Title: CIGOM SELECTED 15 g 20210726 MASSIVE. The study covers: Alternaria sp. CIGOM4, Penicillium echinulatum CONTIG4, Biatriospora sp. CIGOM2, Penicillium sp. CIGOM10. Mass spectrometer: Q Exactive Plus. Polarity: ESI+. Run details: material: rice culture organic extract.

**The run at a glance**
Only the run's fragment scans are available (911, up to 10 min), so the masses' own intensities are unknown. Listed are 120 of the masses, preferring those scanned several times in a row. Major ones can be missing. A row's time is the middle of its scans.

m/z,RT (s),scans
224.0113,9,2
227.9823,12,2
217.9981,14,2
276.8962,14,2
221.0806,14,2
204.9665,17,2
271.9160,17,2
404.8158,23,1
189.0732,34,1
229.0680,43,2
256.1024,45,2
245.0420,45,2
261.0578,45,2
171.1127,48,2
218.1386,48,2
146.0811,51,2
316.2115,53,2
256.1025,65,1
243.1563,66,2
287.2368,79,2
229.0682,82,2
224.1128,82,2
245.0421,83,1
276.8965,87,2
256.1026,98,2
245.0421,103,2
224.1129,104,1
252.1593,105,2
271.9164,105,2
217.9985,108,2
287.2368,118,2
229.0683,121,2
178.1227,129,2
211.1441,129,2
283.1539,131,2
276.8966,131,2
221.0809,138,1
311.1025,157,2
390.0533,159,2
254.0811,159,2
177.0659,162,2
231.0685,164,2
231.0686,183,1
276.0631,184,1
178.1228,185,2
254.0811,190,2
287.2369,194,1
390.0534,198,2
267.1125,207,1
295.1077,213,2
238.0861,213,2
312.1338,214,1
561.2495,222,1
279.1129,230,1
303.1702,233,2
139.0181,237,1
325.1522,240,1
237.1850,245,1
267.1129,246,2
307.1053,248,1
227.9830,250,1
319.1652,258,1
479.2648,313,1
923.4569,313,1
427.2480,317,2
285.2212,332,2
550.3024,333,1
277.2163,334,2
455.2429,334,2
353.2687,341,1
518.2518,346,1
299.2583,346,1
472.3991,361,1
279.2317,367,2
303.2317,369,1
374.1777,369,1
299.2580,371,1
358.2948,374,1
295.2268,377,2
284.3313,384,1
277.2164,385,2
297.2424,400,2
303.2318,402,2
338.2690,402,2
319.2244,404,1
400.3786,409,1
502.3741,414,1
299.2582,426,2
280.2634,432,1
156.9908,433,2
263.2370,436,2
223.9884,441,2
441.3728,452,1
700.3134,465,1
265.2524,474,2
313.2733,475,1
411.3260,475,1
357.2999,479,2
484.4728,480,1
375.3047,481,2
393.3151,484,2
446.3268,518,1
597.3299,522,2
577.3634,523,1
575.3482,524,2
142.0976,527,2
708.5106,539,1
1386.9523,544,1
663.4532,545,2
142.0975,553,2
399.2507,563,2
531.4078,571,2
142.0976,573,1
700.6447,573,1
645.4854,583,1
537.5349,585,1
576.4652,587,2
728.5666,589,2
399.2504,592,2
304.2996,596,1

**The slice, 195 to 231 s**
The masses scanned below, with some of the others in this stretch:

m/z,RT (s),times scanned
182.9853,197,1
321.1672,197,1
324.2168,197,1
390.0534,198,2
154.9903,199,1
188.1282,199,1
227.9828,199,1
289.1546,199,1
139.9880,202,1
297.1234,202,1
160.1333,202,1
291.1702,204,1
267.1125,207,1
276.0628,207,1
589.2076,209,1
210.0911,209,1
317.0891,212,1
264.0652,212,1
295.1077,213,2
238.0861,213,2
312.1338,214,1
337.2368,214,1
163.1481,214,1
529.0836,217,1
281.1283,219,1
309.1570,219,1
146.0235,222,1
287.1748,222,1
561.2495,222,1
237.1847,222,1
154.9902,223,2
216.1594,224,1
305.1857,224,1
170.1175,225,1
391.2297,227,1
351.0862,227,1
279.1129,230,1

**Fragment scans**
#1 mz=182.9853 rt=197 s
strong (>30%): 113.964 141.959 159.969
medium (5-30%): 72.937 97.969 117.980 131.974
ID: Reads as inorganic or metal-containing ion.

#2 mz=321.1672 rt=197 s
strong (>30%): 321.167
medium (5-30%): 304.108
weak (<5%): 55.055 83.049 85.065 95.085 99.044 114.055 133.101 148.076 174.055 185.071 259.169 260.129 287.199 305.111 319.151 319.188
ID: Low-mass fragments fit 133.101 C10H13+, 114.055 C5H8NO2+, 99.044 C5H7O2+, 95.085 C7H11+, 85.065 C5H9O+, 83.049 C5H7O+, 55.055 C4H7+.

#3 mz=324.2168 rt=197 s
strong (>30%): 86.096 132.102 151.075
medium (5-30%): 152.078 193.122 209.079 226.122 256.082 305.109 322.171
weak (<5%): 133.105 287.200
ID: [M+H]+ of C18H29NO4; a weak lead is JA-L-Ile, CCC=CCC1C(=O)CCC1CC(=O)NC(C(=O)O)C(C)CC or something close to it. Likely class: Carboxylic acids and derivatives.
Peaks: m/z 86.096 C5H12N+; m/z 132.102 C6H14NO2+ (loss of C12H16O2); m/z 151.075 C9H11O2+ (loss of C9H19NO2); m/z 193.122 C12H17O2+ (loss of C6H13NO2); m/z 226.122 C15H16NO+
Structure candidates for C18H29NO4 [M+H]+, most likely first: 0.45 JA-L-Ile, CCC=CCC1C(=O)CCC1CC(=O)NC(C(=O)O)C(C)CC; 0.15 CCC=CCC1C(=O)CCC1CC(=O)NC(CC(C)C)C(=O)O; 0.40 other

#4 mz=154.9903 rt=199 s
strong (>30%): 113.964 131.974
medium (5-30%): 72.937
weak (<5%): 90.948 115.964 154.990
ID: Reads as inorganic or metal-containing ion.

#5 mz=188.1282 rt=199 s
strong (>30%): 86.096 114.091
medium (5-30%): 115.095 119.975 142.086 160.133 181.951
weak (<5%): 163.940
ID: C9H18NO3+; most likely C9H17NO3 as [M+H]+. No structure assigned.
Peaks: m/z 86.096 C5H12N+ (loss of C4H6O3); m/z 114.091 C6H12NO+ (loss of C3H6O2); m/z 142.086 C7H12NO2+ (loss of C2H6O); m/z 160.133 C8H18NO2+ (loss of CO)

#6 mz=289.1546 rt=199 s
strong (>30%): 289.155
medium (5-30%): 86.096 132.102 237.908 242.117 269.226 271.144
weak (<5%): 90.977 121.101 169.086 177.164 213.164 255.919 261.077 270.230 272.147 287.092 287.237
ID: C16H21N2O3+; most likely C16H20N2O3 as [M+H]+. No structure assigned.
Peaks: m/z 86.096 C5H12N+; m/z 121.101 C9H13+ (loss of C7H8N2O3); m/z 132.102 C6H14NO2+ (loss of C10H7NO); m/z 169.086 C9H13O3+ (loss of C7H8N2); m/z 177.164 C13H21+ (loss of C3N2O3); m/z 242.117 C15H16NO2+ (loss of CH5NO); m/z 271.144 C16H19N2O2+ (loss of H2O); m/z 289.155 C16H21N2O3+ (precursor)

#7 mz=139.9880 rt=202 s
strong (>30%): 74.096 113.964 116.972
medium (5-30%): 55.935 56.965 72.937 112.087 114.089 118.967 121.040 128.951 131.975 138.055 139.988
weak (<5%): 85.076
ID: Reads as inorganic or metal-containing ion.

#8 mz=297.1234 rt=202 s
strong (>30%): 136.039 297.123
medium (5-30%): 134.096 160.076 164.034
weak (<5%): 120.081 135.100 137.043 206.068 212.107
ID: C17H17N2O3+; most likely C17H16N2O3 as [M+H]+. No structure assigned. Likely class: Benzodiazepines.
Peaks: m/z 120.081 C8H10N+ (loss of C9H7NO3); m/z 134.096 C9H12N+ (loss of C8H5NO3); m/z 136.039 C7H6NO2+ (loss of C10H11NO); m/z 160.076 C10H10NO+ (loss of C7H7NO2); m/z 164.034 C8H6NO3+ (loss of C9H11N); m/z 212.107 C14H14NO+ (loss of C3H3NO2); m/z 297.123 C17H17N2O3+ (precursor)
Structure candidates for C17H16N2O3 [M+H]+, most likely first: 0.17 CN1C(=O)c2cc(O)ccc2NC(=O)C1Cc1ccccc1 (in silico); 0.83 other

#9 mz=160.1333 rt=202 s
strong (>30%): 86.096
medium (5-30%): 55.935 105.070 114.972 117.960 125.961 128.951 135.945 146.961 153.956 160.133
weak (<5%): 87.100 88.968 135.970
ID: Composition C8H18NO2+; not identified further.

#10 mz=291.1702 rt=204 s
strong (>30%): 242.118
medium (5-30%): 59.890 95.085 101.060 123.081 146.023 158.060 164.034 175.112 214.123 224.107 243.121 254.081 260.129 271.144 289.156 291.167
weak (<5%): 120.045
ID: Best ion formula, uncertain: C16H23N2O3+.
Peaks: m/z 95.085 C7H11+ (loss of C9H12N2O3); m/z 101.060 C5H9O2+ (loss of C11H14N2O); m/z 120.045 C7H6NO+ (loss of C9H17NO2); m/z 123.081 C8H11O+ (loss of C8H12N2O2); m/z 158.060 C10H8NO+ (loss of C6H15NO2); m/z 164.034 C8H6NO3+ (loss of C8H17N); m/z 175.112 C12H15O+ (loss of C4H8N2O2); m/z 214.123 C14H16NO+ (loss of C2H7NO2); m/z 224.107 C15H14NO+; m/z 242.118 C15H16NO2+; m/z 260.129 C15H18NO3+ (loss of CH5N)

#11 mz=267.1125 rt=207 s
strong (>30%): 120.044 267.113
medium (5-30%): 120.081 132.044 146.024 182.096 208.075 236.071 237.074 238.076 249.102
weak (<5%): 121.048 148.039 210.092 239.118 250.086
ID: Likely 4-methyl-3-phenyl-1,3-dihydro-1,4-benzodiazepine-2,5-dione, CN1C(=O)c2ccccc2NC(=O)C1c1ccccc1 (C16H14N2O2, [M+H]+). Likely class: Benzodiazepines.
Peaks: m/z 120.044 C7H6NO+ (loss of C9H9NO); m/z 120.081 C8H10N+ (loss of C8H5NO2); m/z 132.044 C8H6NO+ (loss of C8H9NO); m/z 148.039 C8H6NO2+ (loss of C8H9N); m/z 182.096 C13H12N+ (loss of C3H3NO2); m/z 208.075 C14H10NO+ (loss of C2H5NO); m/z 210.092 C14H12NO+ (loss of C2H3NO); m/z 236.071 C15H10NO2+ (loss of CH5N); m/z 239.118 C15H15N2O+ (loss of CO); m/z 249.102 C16H13N2O+ (loss of H2O); m/z 250.086 C16H12NO2+ (loss of NH3); m/z 267.113 C16H15N2O2+ (precursor)
Structure candidates for C16H14N2O2 [M+H]+, most likely first: 0.73 4-methyl-3-phenyl-1,3-dihydro-1,4-benzodiazepine-2,5-dione, CN1C(=O)c2ccccc2NC(=O)C1c1ccccc1; 0.08 O=C1NC(Cc2ccccc2)C(=O)Nc2ccccc21; 0.19 other

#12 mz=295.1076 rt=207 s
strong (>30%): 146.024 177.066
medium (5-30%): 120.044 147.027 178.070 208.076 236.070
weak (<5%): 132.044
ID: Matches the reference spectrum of cyclopenin. Formula C17H14N2O3, ion [M+H]+, structure CN1C(=O)c2ccccc2NC(=O)C12OC2c1ccccc1. (Organoheterocyclic compounds / Benzodiazepines).
Peaks: m/z 120.044 C7H6NO+ (loss of C10H9NO2); m/z 132.044 C8H6NO+ (loss of C9H9NO2); m/z 177.066 C9H9N2O2+ (loss of C8H6O); m/z 208.076 C14H10NO+ (loss of C3H5NO2); m/z 236.070 C15H10NO2+ (loss of C2H5NO)

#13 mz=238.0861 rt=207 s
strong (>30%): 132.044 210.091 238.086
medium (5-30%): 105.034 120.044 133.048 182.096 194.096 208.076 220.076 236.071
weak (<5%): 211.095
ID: Composition C15H12NO2+; not identified further.
Peaks: m/z 105.034 C7H5O+ (loss of C8H7NO); m/z 120.044 C7H6NO+ (loss of C8H6O); m/z 132.044 C8H6NO+ (loss of C7H6O); m/z 182.096 C13H12N+ (loss of C2O2); m/z 194.096 C14H12N+ (loss of CO2); m/z 208.076 C14H10NO+ (loss of CH2O); m/z 210.091 C14H12NO+ (loss of CO); m/z 220.076 C15H10NO+ (loss of H2O); m/z 238.086 C15H12NO2+ (precursor)

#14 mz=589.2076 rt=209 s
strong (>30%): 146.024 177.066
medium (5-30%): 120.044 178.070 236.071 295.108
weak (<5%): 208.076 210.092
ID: Appears at about the same time as scan 12, and together they fit one molecule, C17H14N2O3, as [M+H]+ there and [2M+H]+ here. So this ion is probably C34H29N4O6+.
Peaks: m/z 120.044 C7H6NO+; m/z 177.066 C9H9N2O2+; m/z 208.076 C14H10NO+; m/z 210.092 C14H12NO+; m/z 236.071 C15H10NO2+; m/z 295.108 C17H15N2O3+

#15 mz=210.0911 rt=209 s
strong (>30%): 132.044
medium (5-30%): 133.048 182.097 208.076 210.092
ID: Composition C14H12NO+; not identified further.
Peaks: m/z 132.044 C8H6NO+ (loss of C6H6); m/z 182.097 C13H12N+ (loss of CO); m/z 210.092 C14H12NO+ (precursor)

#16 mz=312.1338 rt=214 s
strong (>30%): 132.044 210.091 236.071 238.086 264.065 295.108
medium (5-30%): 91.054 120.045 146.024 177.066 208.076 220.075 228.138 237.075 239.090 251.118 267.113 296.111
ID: Comes out with scan 12, and the two masses fit one molecule, C17H14N2O3, as [M+H]+ there and [M+NH4]+ here. Likely cyclopenin, CN1C(=O)c2ccccc2N=C(O)C12OC2c1ccccc1 (C17H14N2O3, [M+NH4]+).
Peaks: m/z 91.054 C7H7+ benzyl/tropylium; m/z 120.045 C7H6NO+ (loss of C10H12N2O2); m/z 132.044 C8H6NO+ (loss of C9H12N2O2); m/z 177.066 C9H9N2O2+ (loss of C8H9NO); m/z 208.076 C14H10NO+ (loss of C3H8N2O2); m/z 210.091 C14H12NO+ (loss of C3H6N2O2); m/z 220.075 C15H10NO+ (loss of C2H8N2O2); m/z 228.138 C15H18NO+ (loss of C2N2O2); m/z 236.071 C15H10NO2+ (loss of C2H8N2O); m/z 238.086 C15H12NO2+ (loss of C2H6N2O); m/z 251.118 C16H15N2O+ (loss of CH3NO2); m/z 267.113 C16H15N2O2+ (loss of CH3NO); m/z 295.108 C17H15N2O3+ (loss of NH3)
Structure candidates for C17H14N2O3 [M+NH4]+, most likely first: 0.79 cyclopenin, CN1C(=O)c2ccccc2N=C(O)C12OC2c1ccccc1; 0.21 other

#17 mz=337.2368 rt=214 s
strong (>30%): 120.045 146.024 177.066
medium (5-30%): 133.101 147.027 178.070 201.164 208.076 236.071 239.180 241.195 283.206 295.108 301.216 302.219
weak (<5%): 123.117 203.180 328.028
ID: Best ion formula, uncertain: C20H33O4+. Some main peaks are unassigned, so the spectrum may be mixed.

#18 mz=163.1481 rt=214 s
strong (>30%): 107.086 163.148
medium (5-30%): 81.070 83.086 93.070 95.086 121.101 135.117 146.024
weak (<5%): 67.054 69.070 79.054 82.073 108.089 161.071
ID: Composition C12H19+; not identified further.
Peaks: m/z 67.054 C5H7+ (loss of C7H12); m/z 69.070 C5H9+ (loss of C7H10); m/z 79.054 C6H7+ (loss of C6H12); m/z 81.070 C6H9+ (loss of C6H10); m/z 83.086 C6H11+ (loss of C6H8); m/z 93.070 C7H9+ (loss of C5H10); m/z 95.086 C7H11+ (loss of C5H8); m/z 107.086 C8H11+ (loss of C4H8); m/z 121.101 C9H13+ (loss of C3H6); m/z 135.117 C10H15+ (loss of C2H4); m/z 163.148 C12H19+ (precursor)

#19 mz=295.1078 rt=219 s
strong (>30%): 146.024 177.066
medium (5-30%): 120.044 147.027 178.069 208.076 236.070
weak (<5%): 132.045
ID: cyclopenin, C17H14N2O3, [M+H]+, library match (level 2). SMILES CN1C(=O)c2ccccc2NC(=O)C12OC2c1ccccc1. Compound class: Organoheterocyclic compounds / Benzodiazepines.
Peaks: m/z 120.044 C7H6NO+ (loss of C10H9NO2); m/z 132.045 C8H6NO+ (loss of C9H9NO2); m/z 177.066 C9H9N2O2+ (loss of C8H6O); m/z 208.076 C14H10NO+ (loss of C3H5NO2); m/z 236.070 C15H10NO2+ (loss of C2H5NO)

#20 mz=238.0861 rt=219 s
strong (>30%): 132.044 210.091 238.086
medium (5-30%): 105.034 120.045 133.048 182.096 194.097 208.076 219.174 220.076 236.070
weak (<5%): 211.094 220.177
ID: C15H12NO2+; most likely C15H11NO2 as [M+H]+. No structure assigned.
Peaks: m/z 105.034 C7H5O+ (loss of C8H7NO); m/z 120.045 C7H6NO+ (loss of C8H6O); m/z 132.044 C8H6NO+ (loss of C7H6O); m/z 182.096 C13H12N+ (loss of C2O2); m/z 194.097 C14H12N+ (loss of CO2); m/z 208.076 C14H10NO+ (loss of CH2O); m/z 210.091 C14H12NO+ (loss of CO); m/z 220.076 C15H10NO+ (loss of H2O); m/z 238.086 C15H12NO2+ (precursor)

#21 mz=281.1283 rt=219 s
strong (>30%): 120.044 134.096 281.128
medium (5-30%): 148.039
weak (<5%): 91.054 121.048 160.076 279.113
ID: [M+H]+ of cyclopeptine (C17H16N2O2); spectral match. CN1C(=O)c2ccccc2NC(=O)C1Cc1ccccc1. Class: Benzodiazepines.
Peaks: m/z 91.054 C7H7+ benzyl/tropylium; m/z 120.044 C7H6NO+ (loss of C10H11NO); m/z 134.096 C9H12N+ (loss of C8H5NO2); m/z 148.039 C8H6NO2+ (loss of C9H11N); m/z 160.076 C10H10NO+ (loss of C7H7NO); m/z 281.128 C17H17N2O2+ (precursor)

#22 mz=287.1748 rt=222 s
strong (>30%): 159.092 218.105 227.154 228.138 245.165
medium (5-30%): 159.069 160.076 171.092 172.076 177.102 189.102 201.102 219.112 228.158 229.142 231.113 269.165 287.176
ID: C17H23N2O2+; most likely C17H22N2O2 as [M+H]+. No structure assigned.
Peaks: m/z 159.092 C10H11N2+ (loss of C7H12O2); m/z 160.076 C10H10NO+ (loss of C7H13NO); m/z 171.092 C11H11N2+ (loss of C6H12O2); m/z 172.076 C11H10NO+ (loss of C6H13NO); m/z 177.102 C10H13N2O+ (loss of C7H10O); m/z 189.102 C11H13N2O+ (loss of C6H10O); m/z 201.102 C12H13N2O+ (loss of C5H10O); m/z 218.105 C12H14N2O2+•; m/z 219.112 C12H15N2O2+ (loss of C5H8); m/z 227.154 C15H19N2+ (loss of C2H4O2); m/z 228.138 C15H18NO+ (loss of C2H5NO); m/z 231.113 C13H15N2O2+ (loss of C4H8); m/z 245.165 C15H21N2O+ (loss of C2H2O); m/z 269.165 C17H21N2O+ (loss of H2O); m/z 287.176 C17H23N2O2+ (precursor)

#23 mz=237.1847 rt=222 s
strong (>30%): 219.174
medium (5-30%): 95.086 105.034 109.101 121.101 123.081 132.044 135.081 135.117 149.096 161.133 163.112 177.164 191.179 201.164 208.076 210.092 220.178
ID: C15H25O2+; most likely C15H24O2 as [M+H]+. No structure assigned.
Peaks: m/z 95.086 C7H11+ (loss of C8H14O2); m/z 105.034 C7H5O+; m/z 109.101 C8H13+ (loss of C7H12O2); m/z 121.101 C9H13+ (loss of C6H12O2); m/z 123.081 C8H11O+ (loss of C7H14O); m/z 135.081 C9H11O+ (loss of C6H14O); m/z 135.117 C10H15+ (loss of C5H10O2); m/z 149.096 C10H13O+ (loss of C5H12O); m/z 161.133 C12H17+ (loss of C3H8O2); m/z 163.112 C11H15O+ (loss of C4H10O); m/z 177.164 C13H21+ (loss of C2H4O2); m/z 191.179 C14H23+ (loss of CH2O2); m/z 201.164 C15H21+ (loss of 2 H2O); m/z 219.174 C15H23O+ (loss of H2O)
Structure candidates for C15H24O2 [M+H]+, most likely first: 0.05 CC1=CC(=O)CC2(C)CCC(O)(C(C)C)CC12; 0.04 CC1=CC(=O)CC2(C)CCC(O)(C(C)C)C2C1; 0.03 11-hydroxyeremophil-1(10)-en-2-one, CC1CC(=O)C=C2CCC(C(C)(C)O)CC21C; 0.88 other

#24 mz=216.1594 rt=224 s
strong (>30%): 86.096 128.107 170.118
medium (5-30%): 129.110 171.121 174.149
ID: C11H21NO3, seen as [M+H]+; assigned to Ethyl 3-(N-butylacetamido)propionate, CCCCN(CCC(=O)OCC)C(C)=O. Likely class: Carboxylic acids and derivatives.
Peaks: m/z 86.096 C5H12N+ (loss of C6H10O3); m/z 128.107 C7H14NO+ (piece *CN(CCCC)C(C)=O); m/z 170.118 C9H16NO2+ (loss of C2H6O); m/z 174.149 C9H20NO2+ (loss of C2H2O)
Structure candidates for C11H21NO3 [M+H]+, most likely first: 0.95 Ethyl 3-(N-butylacetamido)propionate, CCCCN(CCC(=O)OCC)C(C)=O; 0.05 other

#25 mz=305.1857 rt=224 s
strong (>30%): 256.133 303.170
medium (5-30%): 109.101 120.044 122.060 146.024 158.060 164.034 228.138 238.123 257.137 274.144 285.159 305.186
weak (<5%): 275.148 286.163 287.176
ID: Best ion formula, uncertain: C17H25N2O3+.
Peaks: m/z 109.101 C8H13+ (loss of C9H12N2O3); m/z 120.044 C7H6NO+ (loss of C10H19NO2); m/z 122.060 C7H8NO+ (loss of C10H17NO2); m/z 158.060 C10H8NO+ (loss of C7H17NO2); m/z 164.034 C8H6NO3+ (loss of C9H19N); m/z 228.138 C15H18NO+ (loss of C2H7NO2); m/z 238.123 C16H16NO+; m/z 256.133 C16H18NO2+; m/z 274.144 C16H20NO3+ (loss of CH5N); m/z 287.176 C17H23N2O2+ (loss of H2O); m/z 305.186 C17H25N2O3+ (precursor)

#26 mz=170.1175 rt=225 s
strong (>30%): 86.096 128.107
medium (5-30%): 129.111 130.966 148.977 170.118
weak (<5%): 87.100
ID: Composition C9H16NO2+; not identified further. Possibly formed in the source.
Peaks: m/z 86.096 C5H12N+ (loss of C4H4O2); m/z 128.107 C7H14NO+ (loss of C2H2O); m/z 170.118 C9H16NO2+ (precursor)

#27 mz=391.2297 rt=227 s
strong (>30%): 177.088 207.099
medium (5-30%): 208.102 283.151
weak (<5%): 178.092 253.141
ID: C15H30N6O6, seen as [M+H]+; assigned to Hexa(methoxymethyl)melamine, COCN(COC)c1nc(N(COC)COC)nc(N(COC)COC)n1. Likely class: Organonitrogen compounds.
Peaks: m/z 177.088 C7H9N6+; m/z 207.099 C8H11N6O+
Structure candidates for C15H30N6O6 [M+H]+, most likely first: 0.92 Hexa(methoxymethyl)melamine, COCN(COC)c1nc(N(COC)COC)nc(N(COC)COC)n1; 0.08 other

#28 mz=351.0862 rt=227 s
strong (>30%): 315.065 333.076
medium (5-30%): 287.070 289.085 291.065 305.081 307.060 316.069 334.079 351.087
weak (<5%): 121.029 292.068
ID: C20H15O6+; most likely C20H14O6 as [M+H]+. No structure assigned.
Peaks: m/z 121.029 C7H5O2+; m/z 287.070 C19H11O3+ (loss of CH2O2 + H2O); m/z 289.085 C19H13O3+ (loss of CH2O3); m/z 291.065 C18H11O4+ (loss of C2H4O2); m/z 305.081 C19H13O4+ (loss of CH2O2); m/z 307.060 C18H11O5+ (loss of C2H4O); m/z 315.065 C20H11O4+ (loss of 2 H2O); m/z 333.076 C20H13O5+ (loss of H2O); m/z 351.087 C20H15O6+ (precursor)
Structure candidates for C20H14O6 [M+H]+, most likely first: 0.23 4,7,8,9,10-pentahydroxy-8,9-dihydro-7H-perylen-3-one, O=C1C=Cc2c3ccc(O)c4c3c(c3ccc(O)c1c23)C(O)C(O)C4O; 0.20 Stemphyltoxin II, O=C1CCC2(O)c3c(ccc(O)c31)-c1ccc(O)c3c1C2C1OC1C3=O; 0.16 Alteichin, O=C1CC(O)C2c3c(ccc(O)c31)-c1ccc(O)c3c1C2(O)C=CC3=O; 0.41 other

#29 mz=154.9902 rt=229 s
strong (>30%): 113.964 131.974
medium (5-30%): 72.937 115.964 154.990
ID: Reads as inorganic or metal-containing ion.

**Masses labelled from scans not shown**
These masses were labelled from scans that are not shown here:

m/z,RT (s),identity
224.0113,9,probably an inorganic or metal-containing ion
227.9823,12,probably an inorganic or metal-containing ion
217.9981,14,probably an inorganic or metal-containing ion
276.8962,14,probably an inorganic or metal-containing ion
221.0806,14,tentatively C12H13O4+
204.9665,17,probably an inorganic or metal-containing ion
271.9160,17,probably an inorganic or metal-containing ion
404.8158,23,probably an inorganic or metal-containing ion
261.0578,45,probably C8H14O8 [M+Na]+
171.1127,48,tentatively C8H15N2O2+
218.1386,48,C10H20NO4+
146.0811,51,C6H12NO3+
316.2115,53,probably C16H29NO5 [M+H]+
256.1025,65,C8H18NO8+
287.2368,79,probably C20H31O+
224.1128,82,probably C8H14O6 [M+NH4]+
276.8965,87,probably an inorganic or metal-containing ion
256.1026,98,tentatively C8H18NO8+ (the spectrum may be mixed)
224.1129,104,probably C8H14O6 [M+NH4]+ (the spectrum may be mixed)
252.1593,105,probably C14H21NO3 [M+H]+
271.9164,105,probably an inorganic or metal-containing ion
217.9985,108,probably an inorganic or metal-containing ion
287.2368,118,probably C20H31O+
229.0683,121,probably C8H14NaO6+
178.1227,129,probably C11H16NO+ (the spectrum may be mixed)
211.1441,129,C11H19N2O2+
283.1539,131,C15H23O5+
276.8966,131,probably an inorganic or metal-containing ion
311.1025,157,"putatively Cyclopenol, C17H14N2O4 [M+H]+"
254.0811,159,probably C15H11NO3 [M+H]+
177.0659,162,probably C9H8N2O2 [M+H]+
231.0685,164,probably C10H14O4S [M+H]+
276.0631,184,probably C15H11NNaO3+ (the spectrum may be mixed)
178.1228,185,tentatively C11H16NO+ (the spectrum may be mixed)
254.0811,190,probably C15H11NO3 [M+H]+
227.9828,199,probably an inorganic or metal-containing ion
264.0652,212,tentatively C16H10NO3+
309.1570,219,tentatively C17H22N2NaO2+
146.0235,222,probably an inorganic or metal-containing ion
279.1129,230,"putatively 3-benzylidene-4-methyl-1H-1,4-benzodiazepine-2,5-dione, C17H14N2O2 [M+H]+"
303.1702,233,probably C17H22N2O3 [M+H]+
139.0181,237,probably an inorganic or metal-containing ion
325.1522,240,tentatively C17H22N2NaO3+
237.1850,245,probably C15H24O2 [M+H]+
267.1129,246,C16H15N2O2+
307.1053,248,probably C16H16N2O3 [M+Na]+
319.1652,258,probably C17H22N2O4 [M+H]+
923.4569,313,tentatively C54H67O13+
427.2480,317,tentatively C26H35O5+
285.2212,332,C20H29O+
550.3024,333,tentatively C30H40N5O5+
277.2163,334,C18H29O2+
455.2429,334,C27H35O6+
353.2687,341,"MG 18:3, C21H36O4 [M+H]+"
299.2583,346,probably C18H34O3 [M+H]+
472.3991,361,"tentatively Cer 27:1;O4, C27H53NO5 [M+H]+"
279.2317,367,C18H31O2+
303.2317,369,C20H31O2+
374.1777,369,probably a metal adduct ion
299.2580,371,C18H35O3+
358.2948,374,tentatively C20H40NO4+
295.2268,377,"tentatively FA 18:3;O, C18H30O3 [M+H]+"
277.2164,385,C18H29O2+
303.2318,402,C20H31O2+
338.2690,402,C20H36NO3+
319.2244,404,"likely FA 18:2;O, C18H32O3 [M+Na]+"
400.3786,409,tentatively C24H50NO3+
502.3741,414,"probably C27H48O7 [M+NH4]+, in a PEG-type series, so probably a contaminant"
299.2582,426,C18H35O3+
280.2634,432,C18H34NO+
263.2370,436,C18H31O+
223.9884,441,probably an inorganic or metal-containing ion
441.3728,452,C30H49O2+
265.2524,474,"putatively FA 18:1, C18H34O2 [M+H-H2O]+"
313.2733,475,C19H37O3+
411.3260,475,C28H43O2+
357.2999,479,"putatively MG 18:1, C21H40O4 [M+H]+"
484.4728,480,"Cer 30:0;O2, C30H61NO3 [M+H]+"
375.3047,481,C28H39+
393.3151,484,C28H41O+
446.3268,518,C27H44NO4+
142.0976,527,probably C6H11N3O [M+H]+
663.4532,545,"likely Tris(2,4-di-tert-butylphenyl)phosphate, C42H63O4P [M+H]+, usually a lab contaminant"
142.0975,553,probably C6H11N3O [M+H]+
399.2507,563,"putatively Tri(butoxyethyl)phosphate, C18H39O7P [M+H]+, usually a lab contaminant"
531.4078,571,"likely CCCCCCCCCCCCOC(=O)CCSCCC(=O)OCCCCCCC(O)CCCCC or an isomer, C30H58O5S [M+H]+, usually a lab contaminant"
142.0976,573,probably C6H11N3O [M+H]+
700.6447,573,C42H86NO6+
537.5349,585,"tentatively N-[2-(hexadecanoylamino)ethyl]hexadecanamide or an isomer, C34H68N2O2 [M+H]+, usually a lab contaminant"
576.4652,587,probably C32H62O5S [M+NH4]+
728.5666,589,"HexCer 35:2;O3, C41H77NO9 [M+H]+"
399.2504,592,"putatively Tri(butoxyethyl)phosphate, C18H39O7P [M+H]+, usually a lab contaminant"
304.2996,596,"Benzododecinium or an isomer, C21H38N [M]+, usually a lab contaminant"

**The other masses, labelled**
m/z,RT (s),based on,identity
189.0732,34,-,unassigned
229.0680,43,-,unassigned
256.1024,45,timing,probably [M+NH4]+ of the molecule that gives 261.0578 (C8H14O8)
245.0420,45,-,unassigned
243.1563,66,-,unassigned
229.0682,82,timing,probably [M+Na]+ of the molecule that gives 224.1128 (C8H14O6)
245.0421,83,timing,probably [M+K]+ of the molecule that gives 224.1128 (C8H14O6)
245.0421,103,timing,probably [M+K]+ of the molecule that gives 224.1129 (C8H14O6)
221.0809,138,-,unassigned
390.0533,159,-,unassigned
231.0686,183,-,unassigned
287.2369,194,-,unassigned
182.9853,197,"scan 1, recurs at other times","probably an inorganic or metal-containing ion (perhaps background, or a peak's tail)"
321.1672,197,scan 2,unassigned
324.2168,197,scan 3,"tentatively JA-L-Ile or an isomer, C18H29NO4 [M+H]+"
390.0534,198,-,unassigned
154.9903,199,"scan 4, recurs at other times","probably an inorganic or metal-containing ion (perhaps background, or a peak's tail)"
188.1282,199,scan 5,probably C9H17NO3 [M+H]+
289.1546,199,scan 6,probably C16H20N2O3 [M+H]+
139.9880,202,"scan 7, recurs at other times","probably an inorganic or metal-containing ion (perhaps background, or a peak's tail)"
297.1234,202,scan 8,probably C17H16N2O3 [M+H]+
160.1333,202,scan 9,probably C8H18NO2+
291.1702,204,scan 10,tentatively C16H23N2O3+
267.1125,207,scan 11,"likely 4-methyl-3-phenyl-1,3-dihydro-1,4-benzodiazepine-2,5-dione, C16H14N2O2 [M+H]+"
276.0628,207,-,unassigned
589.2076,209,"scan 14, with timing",probably [2M+H]+ of the molecule that gives 295.1077 (putatively cyclopenin)
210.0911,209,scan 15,C14H12NO+
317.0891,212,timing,probably [M+Na]+ of the molecule that gives 295.1077 (putatively cyclopenin)
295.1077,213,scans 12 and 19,"putatively cyclopenin, C17H14N2O3 [M+H]+"
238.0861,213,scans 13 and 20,probably C15H11NO2 [M+H]+
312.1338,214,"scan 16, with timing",probably [M+NH4]+ of the molecule that gives 295.1077 (putatively cyclopenin)
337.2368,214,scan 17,tentatively C20H33O4+ (the spectrum may be mixed)
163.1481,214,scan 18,C12H19+
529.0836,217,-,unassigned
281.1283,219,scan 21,"putatively cyclopeptine, C17H16N2O2 [M+H]+"
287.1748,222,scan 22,probably C17H22N2O2 [M+H]+
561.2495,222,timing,probably [2M+H]+ of the molecule that gives 281.1283 (putatively cyclopeptine)
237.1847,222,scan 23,probably C15H24O2 [M+H]+
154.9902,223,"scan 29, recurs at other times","probably an inorganic or metal-containing ion (perhaps background, or a peak's tail)"
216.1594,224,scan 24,"Ethyl 3-(N-butylacetamido)propionate, C11H21NO3 [M+H]+"
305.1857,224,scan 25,tentatively C17H25N2O3+
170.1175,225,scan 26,C9H16NO2+
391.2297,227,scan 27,"Hexa(methoxymethyl)melamine, C15H30N6O6 [M+H]+, usually a lab contaminant"
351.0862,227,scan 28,probably C20H14O6 [M+H]+
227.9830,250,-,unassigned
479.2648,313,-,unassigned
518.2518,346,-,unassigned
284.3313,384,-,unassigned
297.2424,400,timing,probably [M+H]+ of the molecule that gives 319.2244 (likely FA 18:2;O)
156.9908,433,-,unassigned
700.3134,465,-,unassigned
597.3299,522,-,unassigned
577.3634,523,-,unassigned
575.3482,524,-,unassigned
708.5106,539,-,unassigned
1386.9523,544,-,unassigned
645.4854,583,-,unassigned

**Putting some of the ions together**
- At 45 s, 2 masses probably come from one molecule, C8H14O8: 261.0578 [M+Na]+ and 256.1024 [M+NH4]+.
- At 82 s, 3 masses probably come from one molecule, C8H14O6: 224.1128 [M+NH4]+, 229.0682 [M+Na]+ and 245.0421 [M+K]+.
- At 104 s, 2 masses probably come from one molecule, C8H14O6: 224.1129 [M+NH4]+ and 245.0421 [M+K]+.
- At 213 s, 4 masses probably come from one molecule, putatively cyclopenin (C17H14N2O3): 295.1077 [M+H]+, 317.0891 [M+Na]+, 312.1338 [M+NH4]+ and 589.2076 [2M+H]+.
- At 219 s, 2 masses probably come from one molecule, putatively cyclopeptine (C17H16N2O2): 281.1283 [M+H]+ and 561.2495 [2M+H]+.
- At 404 s, 2 masses probably come from one molecule, likely FA 18:2;O (C18H32O3): 319.2244 [M+Na]+ and 297.2424 [M+H]+.